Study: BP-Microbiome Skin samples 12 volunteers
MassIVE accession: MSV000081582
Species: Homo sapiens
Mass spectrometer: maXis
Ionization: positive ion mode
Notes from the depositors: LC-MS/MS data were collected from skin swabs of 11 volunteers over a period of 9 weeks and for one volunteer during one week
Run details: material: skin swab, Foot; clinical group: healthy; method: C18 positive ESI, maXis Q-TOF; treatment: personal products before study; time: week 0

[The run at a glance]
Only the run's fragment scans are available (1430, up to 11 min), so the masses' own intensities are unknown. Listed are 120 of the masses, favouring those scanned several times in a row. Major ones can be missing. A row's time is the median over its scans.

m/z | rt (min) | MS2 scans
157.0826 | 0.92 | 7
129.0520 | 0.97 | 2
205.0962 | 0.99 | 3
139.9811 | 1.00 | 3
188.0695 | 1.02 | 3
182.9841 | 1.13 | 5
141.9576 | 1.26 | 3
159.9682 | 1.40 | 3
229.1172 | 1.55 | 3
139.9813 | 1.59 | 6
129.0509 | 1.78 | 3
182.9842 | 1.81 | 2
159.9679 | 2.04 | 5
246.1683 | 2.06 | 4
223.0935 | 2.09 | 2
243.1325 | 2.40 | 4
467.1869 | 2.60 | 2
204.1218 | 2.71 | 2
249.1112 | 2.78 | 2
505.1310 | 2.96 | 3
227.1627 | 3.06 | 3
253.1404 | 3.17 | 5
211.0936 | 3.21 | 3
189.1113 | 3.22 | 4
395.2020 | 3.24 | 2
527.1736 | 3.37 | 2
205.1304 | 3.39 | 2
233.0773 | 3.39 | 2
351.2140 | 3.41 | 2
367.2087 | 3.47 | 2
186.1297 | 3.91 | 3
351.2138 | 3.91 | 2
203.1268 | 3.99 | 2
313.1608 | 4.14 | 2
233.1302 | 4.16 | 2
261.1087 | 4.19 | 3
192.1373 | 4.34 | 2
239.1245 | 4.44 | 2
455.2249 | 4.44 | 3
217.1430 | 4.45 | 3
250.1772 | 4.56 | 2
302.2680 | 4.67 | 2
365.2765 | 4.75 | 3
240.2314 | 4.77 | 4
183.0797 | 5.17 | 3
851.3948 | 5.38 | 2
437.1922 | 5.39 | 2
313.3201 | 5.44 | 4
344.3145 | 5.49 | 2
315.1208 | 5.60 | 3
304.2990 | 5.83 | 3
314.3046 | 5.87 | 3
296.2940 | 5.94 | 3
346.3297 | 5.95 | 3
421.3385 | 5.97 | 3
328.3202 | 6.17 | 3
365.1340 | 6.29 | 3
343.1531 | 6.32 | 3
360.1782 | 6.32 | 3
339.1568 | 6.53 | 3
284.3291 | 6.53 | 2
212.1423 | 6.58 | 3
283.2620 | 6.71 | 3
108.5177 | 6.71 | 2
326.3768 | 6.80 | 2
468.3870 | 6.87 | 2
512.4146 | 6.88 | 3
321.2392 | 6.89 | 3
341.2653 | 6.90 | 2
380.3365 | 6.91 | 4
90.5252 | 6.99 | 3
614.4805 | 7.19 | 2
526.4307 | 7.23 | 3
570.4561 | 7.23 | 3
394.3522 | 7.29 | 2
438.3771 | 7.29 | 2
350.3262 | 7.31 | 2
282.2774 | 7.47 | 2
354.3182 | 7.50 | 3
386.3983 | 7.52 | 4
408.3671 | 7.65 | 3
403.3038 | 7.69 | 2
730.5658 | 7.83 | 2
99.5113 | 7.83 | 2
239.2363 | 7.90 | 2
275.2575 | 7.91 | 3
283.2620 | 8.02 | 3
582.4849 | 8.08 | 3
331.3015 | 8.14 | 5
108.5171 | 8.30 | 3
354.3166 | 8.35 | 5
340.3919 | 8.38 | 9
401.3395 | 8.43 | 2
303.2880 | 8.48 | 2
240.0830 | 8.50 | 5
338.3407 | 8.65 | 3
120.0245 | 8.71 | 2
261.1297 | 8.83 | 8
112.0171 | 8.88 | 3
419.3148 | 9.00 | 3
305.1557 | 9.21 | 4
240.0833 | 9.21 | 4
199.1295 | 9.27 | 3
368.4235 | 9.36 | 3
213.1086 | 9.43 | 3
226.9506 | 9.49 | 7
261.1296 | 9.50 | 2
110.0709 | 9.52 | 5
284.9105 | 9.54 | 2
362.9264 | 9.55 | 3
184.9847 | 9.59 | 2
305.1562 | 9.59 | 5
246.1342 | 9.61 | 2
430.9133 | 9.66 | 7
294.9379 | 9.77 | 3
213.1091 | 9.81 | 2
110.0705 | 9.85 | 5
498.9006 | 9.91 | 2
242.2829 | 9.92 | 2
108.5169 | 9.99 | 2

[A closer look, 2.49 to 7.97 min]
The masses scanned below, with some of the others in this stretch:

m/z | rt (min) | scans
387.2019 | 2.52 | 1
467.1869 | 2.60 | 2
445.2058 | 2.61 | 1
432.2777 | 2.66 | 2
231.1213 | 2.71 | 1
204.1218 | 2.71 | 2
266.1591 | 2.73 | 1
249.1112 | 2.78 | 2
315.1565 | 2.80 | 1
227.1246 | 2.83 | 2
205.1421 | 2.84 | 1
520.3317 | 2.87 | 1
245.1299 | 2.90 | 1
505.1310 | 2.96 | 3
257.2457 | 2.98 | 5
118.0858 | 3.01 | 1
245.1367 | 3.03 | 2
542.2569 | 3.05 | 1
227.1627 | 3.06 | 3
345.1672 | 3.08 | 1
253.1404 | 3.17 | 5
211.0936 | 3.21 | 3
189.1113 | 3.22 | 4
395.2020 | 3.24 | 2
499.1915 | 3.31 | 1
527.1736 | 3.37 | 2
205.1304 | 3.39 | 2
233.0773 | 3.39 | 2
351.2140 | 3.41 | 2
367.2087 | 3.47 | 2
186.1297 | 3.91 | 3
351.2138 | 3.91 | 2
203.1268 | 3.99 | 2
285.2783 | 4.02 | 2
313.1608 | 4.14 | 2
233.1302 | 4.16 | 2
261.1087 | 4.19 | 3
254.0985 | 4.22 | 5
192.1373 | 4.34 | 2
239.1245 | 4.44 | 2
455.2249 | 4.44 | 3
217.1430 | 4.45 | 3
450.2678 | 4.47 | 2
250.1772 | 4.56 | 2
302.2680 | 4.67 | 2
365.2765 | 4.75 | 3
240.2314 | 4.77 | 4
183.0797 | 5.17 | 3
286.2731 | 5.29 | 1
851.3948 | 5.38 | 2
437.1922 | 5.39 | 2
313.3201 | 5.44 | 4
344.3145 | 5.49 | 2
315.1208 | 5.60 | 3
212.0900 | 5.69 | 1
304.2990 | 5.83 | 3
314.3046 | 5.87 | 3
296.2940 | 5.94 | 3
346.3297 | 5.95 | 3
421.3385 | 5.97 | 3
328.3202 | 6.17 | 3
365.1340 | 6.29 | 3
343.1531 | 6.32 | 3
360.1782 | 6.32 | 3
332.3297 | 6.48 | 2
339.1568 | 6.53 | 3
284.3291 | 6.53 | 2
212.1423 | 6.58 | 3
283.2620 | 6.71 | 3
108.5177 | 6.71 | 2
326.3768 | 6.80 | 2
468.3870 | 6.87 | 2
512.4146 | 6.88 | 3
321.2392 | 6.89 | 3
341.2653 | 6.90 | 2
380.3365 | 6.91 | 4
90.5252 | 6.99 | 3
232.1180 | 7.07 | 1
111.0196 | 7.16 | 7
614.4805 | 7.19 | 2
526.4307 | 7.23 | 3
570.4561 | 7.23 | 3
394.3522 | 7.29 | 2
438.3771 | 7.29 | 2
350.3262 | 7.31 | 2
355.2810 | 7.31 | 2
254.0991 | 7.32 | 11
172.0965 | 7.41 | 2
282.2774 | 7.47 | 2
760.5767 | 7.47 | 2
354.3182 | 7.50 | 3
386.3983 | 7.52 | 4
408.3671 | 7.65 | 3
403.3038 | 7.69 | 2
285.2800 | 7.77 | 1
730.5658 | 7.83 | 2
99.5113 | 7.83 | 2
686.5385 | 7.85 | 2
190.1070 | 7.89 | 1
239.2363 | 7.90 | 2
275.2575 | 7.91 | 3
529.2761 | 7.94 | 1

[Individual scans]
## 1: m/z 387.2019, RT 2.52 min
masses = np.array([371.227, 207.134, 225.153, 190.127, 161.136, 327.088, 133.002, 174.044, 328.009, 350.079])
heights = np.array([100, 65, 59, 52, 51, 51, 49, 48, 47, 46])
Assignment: Ion formula probably C19H31O8+. This scan alone may not settle the call. Some main peaks are unassigned, so the spectrum may be mixed.

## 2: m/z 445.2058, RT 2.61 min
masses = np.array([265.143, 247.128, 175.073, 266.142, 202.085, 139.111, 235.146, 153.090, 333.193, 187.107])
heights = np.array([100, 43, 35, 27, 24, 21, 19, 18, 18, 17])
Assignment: Ion formula C21H33O10+; adduct and structure open. This scan alone may not settle the call. Some main peaks are unassigned, so the spectrum may be mixed.

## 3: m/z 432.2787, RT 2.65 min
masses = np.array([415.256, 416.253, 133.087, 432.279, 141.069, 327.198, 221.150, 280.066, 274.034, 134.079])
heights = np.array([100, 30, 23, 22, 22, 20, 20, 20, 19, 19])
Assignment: Ion formula C18H42NO10+; adduct and structure open. This scan alone may not settle the call.

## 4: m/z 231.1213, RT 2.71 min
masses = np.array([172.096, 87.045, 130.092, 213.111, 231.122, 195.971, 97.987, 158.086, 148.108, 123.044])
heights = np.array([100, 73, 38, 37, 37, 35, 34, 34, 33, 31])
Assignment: Ion formula probably C11H19O5+. This scan alone may not settle the call. Some main peaks are unassigned, so the spectrum may be mixed.

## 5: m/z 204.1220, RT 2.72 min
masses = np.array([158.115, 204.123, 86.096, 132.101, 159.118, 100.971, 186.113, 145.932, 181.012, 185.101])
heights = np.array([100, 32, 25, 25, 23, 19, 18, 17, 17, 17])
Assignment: Ion formula probably C9H18NO4+.

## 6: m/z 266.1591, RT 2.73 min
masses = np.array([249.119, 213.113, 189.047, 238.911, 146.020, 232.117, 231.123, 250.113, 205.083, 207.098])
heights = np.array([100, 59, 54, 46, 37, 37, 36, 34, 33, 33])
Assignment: Ion formula probably C11H24NO6+. This scan alone may not settle the call. Some main peaks are unassigned, so the spectrum may be mixed.

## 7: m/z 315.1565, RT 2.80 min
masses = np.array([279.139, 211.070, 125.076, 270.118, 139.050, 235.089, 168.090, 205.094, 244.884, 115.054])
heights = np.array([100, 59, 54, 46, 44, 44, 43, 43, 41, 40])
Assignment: Ion formula C19H23O4+; adduct and structure open. This scan alone may not settle the call. Some main peaks are unassigned, so the spectrum may be mixed.

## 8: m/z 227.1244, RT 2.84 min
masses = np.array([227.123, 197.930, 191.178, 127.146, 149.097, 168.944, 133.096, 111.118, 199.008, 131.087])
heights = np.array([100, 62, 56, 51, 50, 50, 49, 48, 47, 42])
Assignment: Fragments with one fitting formula: 133.096 C5H13N2O2+, 111.118 C8H15+.

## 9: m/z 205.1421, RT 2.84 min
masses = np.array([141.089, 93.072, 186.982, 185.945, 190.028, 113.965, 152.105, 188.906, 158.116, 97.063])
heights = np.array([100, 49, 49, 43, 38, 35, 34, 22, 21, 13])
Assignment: Ion formula C10H21O4+; adduct and structure open. This scan alone may not settle the call. Some main peaks are unassigned, so the spectrum may be mixed.

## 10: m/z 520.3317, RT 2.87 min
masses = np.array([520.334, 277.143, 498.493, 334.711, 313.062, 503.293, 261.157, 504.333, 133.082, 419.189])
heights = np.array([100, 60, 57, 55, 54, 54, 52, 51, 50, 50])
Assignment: Ion formula probably C22H50NO12+. This scan alone may not settle the call. Some main peaks are unassigned, so the spectrum may be mixed.

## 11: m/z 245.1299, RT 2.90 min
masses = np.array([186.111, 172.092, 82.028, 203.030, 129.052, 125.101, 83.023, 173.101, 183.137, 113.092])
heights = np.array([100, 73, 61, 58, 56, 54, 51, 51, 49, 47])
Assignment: Fragments with one fitting formula: 83.023 C3H3N2O+.

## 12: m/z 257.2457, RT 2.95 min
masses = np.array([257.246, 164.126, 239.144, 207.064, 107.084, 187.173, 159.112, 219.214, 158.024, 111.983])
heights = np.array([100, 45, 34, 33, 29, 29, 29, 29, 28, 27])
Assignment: Ion formula probably C16H33O2+. This scan alone may not settle the call. Some main peaks are unassigned, so the spectrum may be mixed.

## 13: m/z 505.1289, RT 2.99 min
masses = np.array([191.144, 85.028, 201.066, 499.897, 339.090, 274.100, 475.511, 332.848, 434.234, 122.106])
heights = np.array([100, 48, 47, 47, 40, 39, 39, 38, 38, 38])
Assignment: Ion formula probably C22H26NaO12+. Another ion of the same compound would help confirm this. Some main peaks are unassigned, so the spectrum may be mixed.

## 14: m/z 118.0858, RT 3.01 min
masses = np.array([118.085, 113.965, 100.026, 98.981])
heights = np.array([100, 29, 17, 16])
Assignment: Ion formula probably C5H12NO2+. This scan alone may not settle the call.

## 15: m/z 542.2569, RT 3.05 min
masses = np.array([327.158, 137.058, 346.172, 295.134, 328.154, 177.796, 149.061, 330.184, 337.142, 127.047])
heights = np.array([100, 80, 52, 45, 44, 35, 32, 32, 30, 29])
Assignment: Ion formula C26H40NO11+; adduct and structure open. This scan alone may not settle the call.

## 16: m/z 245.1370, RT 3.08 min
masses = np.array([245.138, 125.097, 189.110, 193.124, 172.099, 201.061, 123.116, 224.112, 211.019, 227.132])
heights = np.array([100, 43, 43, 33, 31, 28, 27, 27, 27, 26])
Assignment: Ion formula probably C12H21O5+. This scan alone may not settle the call. Some main peaks are unassigned, so the spectrum may be mixed.

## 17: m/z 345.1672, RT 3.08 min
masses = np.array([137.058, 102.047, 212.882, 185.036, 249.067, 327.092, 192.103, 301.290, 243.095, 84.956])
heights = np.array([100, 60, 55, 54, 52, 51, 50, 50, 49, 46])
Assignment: Ion formula C20H25O5+; adduct and structure open. This scan alone may not settle the call. Some main peaks are unassigned, so the spectrum may be mixed.

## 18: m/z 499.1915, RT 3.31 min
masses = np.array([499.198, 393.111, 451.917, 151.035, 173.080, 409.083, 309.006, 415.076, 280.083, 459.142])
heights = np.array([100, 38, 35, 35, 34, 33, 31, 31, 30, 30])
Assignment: Ion formula probably C25H32NaO9+. Another ion of the same compound would help confirm this. Some main peaks are unassigned, so the spectrum may be mixed.

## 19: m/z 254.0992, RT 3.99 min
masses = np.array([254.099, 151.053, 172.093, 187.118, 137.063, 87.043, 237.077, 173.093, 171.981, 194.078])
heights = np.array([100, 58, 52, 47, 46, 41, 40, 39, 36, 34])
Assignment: Ion formula probably C10H17NNaO5+. Some main peaks are unassigned, so the spectrum may be mixed.

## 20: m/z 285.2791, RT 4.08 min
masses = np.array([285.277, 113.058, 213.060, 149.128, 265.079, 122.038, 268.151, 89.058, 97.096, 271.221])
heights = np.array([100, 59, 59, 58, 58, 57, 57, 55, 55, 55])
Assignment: Ion formula probably C18H37O2+. Some main peaks are unassigned, so the spectrum may be mixed.

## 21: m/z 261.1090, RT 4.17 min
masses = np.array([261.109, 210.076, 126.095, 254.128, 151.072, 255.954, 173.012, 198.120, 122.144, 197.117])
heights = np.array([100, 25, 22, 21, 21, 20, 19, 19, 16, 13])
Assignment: Ion formula probably C13H18NaO4+. This scan alone may not settle the call. Some main peaks are unassigned, so the spectrum may be mixed.

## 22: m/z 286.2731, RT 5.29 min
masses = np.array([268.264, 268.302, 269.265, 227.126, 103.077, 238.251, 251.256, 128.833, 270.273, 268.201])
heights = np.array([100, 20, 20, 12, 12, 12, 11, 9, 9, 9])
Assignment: Ion formula C17H36NO2+; adduct and structure open.
Peak assignments:
- 268.264 = C17H34NO+
- 238.251 = C16H32N+

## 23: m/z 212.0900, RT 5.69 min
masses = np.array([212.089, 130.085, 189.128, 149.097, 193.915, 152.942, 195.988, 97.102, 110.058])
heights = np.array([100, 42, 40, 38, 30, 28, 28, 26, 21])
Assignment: Ion formula probably C8H15NNaO4+. Another ion of the same compound would help confirm this.

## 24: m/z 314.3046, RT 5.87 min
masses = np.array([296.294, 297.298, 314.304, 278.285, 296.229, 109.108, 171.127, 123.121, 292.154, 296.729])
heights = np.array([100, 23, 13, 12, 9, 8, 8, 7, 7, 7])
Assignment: Ion formula C19H40NO2+; adduct and structure open.
Peak assignments:
- 314.304 = precursor
- 296.294 = C19H38NO+
- 278.285 = C19H36N+

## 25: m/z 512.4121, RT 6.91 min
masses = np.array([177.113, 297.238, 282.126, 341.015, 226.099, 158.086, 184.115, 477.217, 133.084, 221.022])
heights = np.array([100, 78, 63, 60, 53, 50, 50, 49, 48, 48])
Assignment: Ion formula probably C26H58NO8+. This scan alone may not settle the call. Some main peaks are unassigned, so the spectrum may be mixed.

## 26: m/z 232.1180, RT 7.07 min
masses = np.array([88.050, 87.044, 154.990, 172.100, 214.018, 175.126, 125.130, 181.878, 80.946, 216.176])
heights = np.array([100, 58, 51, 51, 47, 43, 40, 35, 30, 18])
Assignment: Ion formula probably C10H18NO5+. Another ion of the same compound would help confirm this. Some main peaks are unassigned, so the spectrum may be mixed.

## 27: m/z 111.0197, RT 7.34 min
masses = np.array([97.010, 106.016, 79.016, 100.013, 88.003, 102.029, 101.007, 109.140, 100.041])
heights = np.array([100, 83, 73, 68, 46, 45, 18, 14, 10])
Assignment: Ion formula probably C2H8O3P+. This scan alone may not settle the call. Some main peaks are unassigned, so the spectrum may be mixed.

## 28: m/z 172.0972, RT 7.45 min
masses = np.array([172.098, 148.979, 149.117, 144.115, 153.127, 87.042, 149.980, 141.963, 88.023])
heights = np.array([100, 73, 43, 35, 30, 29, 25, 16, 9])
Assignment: Ion formula probably C8H14NO3+. This scan alone may not settle the call. Some main peaks are unassigned, so the spectrum may be mixed.

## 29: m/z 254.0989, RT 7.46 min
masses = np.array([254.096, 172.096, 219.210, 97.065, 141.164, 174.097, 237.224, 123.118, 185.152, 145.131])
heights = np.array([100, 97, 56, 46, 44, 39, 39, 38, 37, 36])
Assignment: No annotation.

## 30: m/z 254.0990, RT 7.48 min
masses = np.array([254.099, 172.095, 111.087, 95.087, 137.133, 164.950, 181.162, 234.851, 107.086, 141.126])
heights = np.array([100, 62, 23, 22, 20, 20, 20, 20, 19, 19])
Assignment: Ion formula probably C10H17NNaO5+. This scan alone may not settle the call.

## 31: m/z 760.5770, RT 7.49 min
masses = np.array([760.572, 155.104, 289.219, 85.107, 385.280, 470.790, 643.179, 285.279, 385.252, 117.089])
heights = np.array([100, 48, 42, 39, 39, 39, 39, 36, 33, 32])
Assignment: Ion formula probably C38H82NO13+. This scan alone may not settle the call. Some main peaks are unassigned, so the spectrum may be mixed.

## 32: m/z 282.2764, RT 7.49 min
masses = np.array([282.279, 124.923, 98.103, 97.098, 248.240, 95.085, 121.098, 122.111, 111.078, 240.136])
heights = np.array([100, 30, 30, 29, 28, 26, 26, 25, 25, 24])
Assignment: Ion formula C18H36NO+; adduct and structure open. This scan alone may not settle the call. Some main peaks are unassigned, so the spectrum may be mixed.

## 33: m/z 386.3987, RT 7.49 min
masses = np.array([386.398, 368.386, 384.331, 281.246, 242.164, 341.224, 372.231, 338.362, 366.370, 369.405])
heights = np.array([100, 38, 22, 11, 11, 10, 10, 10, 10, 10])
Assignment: Ion formula probably C24H52NO2+.

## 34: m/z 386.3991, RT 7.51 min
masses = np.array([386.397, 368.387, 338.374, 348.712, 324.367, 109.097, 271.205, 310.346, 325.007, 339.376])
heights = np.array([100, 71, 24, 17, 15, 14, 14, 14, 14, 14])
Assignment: Ion formula probably C24H52NO2+. Some main peaks are unassigned, so the spectrum may be mixed.

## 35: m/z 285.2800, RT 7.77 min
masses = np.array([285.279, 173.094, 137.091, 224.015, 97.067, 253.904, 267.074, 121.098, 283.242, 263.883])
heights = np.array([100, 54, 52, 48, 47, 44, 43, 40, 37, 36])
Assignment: Ion formula probably C18H37O2+. This scan alone may not settle the call. Some main peaks are unassigned, so the spectrum may be mixed.

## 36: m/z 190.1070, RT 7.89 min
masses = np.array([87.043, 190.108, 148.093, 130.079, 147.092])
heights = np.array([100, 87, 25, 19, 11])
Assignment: Ion formula C8H16NO4+; adduct and structure open.
Peak assignments:
- 190.108 = precursor
- 87.043 = C4H7O2+

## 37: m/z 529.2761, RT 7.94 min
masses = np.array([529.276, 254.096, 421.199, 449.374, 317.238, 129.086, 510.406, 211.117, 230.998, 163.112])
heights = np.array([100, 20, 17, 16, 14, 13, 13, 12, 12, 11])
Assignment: Unknown.

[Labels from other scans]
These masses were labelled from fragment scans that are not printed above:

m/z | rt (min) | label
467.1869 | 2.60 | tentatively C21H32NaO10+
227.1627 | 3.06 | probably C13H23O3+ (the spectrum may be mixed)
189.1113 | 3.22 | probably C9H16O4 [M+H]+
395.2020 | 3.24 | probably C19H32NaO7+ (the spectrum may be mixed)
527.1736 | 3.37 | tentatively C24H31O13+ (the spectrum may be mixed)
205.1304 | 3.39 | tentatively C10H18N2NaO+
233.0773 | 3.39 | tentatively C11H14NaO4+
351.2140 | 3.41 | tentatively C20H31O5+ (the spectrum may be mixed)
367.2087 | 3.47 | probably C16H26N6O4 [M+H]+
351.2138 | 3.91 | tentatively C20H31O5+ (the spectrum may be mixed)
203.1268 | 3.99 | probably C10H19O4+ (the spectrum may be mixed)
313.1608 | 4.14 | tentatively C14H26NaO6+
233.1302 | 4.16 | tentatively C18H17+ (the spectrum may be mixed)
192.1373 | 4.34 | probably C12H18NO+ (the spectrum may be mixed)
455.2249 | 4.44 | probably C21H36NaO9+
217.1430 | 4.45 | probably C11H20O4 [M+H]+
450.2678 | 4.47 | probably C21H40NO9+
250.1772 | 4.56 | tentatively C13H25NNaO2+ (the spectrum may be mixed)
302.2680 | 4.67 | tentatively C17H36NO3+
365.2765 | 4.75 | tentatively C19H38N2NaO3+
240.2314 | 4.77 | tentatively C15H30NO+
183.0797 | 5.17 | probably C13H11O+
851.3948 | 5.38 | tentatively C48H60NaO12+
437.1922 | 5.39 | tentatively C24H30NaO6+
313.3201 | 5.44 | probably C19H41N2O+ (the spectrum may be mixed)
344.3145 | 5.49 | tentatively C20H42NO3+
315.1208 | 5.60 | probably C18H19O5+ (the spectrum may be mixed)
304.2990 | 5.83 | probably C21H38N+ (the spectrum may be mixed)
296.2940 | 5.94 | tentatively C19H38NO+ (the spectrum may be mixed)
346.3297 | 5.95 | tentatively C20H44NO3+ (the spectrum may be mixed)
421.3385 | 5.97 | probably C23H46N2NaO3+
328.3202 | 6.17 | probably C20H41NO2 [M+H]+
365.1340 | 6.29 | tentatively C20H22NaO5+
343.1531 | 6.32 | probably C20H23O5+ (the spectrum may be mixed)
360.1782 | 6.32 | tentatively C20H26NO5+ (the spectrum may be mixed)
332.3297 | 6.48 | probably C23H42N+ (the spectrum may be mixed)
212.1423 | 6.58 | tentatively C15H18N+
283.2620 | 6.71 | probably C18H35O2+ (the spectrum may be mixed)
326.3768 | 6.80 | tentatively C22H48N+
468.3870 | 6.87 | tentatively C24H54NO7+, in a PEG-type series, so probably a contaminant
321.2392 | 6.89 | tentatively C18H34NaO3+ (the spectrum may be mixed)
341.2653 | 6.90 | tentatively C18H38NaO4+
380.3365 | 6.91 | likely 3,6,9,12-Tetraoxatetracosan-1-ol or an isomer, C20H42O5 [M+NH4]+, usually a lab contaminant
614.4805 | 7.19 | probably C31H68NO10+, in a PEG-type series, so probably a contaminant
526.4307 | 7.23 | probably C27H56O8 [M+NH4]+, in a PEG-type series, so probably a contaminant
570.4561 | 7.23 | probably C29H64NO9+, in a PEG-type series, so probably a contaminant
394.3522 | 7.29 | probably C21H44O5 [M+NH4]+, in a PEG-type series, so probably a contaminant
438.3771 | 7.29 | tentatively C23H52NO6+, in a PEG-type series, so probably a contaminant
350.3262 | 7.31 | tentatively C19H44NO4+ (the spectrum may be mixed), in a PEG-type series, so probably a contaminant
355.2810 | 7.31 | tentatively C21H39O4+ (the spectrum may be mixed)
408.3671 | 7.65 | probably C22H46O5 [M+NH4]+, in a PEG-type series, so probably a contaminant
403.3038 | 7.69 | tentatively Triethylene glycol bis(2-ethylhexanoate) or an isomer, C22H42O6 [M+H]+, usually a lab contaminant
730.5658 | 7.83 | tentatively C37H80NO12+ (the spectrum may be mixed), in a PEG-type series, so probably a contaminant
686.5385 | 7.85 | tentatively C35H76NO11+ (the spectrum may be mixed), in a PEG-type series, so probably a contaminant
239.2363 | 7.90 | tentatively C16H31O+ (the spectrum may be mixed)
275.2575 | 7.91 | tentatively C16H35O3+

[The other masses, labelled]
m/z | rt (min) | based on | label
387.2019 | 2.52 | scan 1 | tentatively C19H31O8+ (the spectrum may be mixed)
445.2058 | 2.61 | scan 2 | probably C21H33O10+ (the spectrum may be mixed)
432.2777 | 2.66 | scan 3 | probably C18H42NO10+
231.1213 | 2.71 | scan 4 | tentatively C11H19O5+ (the spectrum may be mixed)
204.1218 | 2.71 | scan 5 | tentatively C9H18NO4+
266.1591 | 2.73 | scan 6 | tentatively C11H24NO6+ (the spectrum may be mixed)
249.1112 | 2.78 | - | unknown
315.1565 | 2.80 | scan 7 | probably C19H23O4+ (the spectrum may be mixed)
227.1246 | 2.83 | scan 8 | unknown
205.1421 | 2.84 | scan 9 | probably C10H21O4+ (the spectrum may be mixed)
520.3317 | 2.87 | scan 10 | tentatively C22H50NO12+ (the spectrum may be mixed)
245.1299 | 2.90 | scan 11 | unknown
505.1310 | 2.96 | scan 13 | tentatively C22H26NaO12+ (the spectrum may be mixed)
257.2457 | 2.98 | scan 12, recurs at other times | tentatively C16H33O2+ (the spectrum may be mixed) (perhaps background, or a peak's tail)
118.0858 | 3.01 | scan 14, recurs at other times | tentatively C5H12NO2+ (perhaps background, or a peak's tail)
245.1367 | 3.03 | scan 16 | tentatively C12H21O5+ (the spectrum may be mixed)
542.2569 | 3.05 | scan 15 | probably C26H40NO11+
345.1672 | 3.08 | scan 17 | probably C20H25O5+ (the spectrum may be mixed)
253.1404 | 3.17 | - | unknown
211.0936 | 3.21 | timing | probably [M+Na]+ of the molecule that gives 189.1113 (C9H16O4)
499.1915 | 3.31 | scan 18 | tentatively C25H32NaO9+ (the spectrum may be mixed)
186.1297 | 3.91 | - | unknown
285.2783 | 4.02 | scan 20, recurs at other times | tentatively C18H37O2+ (the spectrum may be mixed) (perhaps background, or a peak's tail)
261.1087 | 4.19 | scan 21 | tentatively C13H18NaO4+ (the spectrum may be mixed)
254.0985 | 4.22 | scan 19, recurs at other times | tentatively C10H17NNaO5+ (the spectrum may be mixed) (perhaps background, or a peak's tail)
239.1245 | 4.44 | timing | probably [M+Na]+ of the molecule that gives 217.1430 (C11H20O4)
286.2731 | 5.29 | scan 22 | C17H36NO2+
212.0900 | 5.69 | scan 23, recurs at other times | tentatively C8H15NNaO4+ (perhaps background, or a peak's tail)
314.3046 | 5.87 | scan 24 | C19H40NO2+
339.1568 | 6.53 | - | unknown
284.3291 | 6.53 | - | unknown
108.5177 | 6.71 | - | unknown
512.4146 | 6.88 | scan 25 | tentatively C26H58NO8+ (the spectrum may be mixed), in a PEG-type series, so probably a contaminant
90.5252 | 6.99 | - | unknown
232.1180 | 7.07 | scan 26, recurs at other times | tentatively C10H18NO5+ (the spectrum may be mixed) (perhaps background, or a peak's tail)
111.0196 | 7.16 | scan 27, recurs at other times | tentatively C2H8O3P+ (the spectrum may be mixed) (perhaps background, or a peak's tail)
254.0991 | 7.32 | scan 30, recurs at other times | tentatively C10H17NNaO5+ (perhaps background, or a peak's tail)
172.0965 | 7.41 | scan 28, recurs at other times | tentatively C8H14NO3+ (the spectrum may be mixed) (perhaps background, or a peak's tail)
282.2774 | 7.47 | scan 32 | probably C18H36NO+ (the spectrum may be mixed)
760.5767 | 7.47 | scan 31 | tentatively C38H82NO13+ (the spectrum may be mixed)
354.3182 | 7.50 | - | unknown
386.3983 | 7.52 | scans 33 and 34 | tentatively C24H52NO2+
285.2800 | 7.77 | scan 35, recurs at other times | tentatively C18H37O2+ (the spectrum may be mixed) (perhaps background, or a peak's tail)
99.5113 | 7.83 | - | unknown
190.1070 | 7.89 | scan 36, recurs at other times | C8H16NO4+ (perhaps background, or a peak's tail)
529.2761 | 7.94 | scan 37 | unknown

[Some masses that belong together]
- At 3.22 min, 2 masses probably come from one molecule, C9H16O4: 189.1113 [M+H]+ and 211.0936 [M+Na]+.
- At 4.45 min, 2 masses probably come from one molecule, C11H20O4: 217.1430 [M+H]+ and 239.1245 [M+Na]+.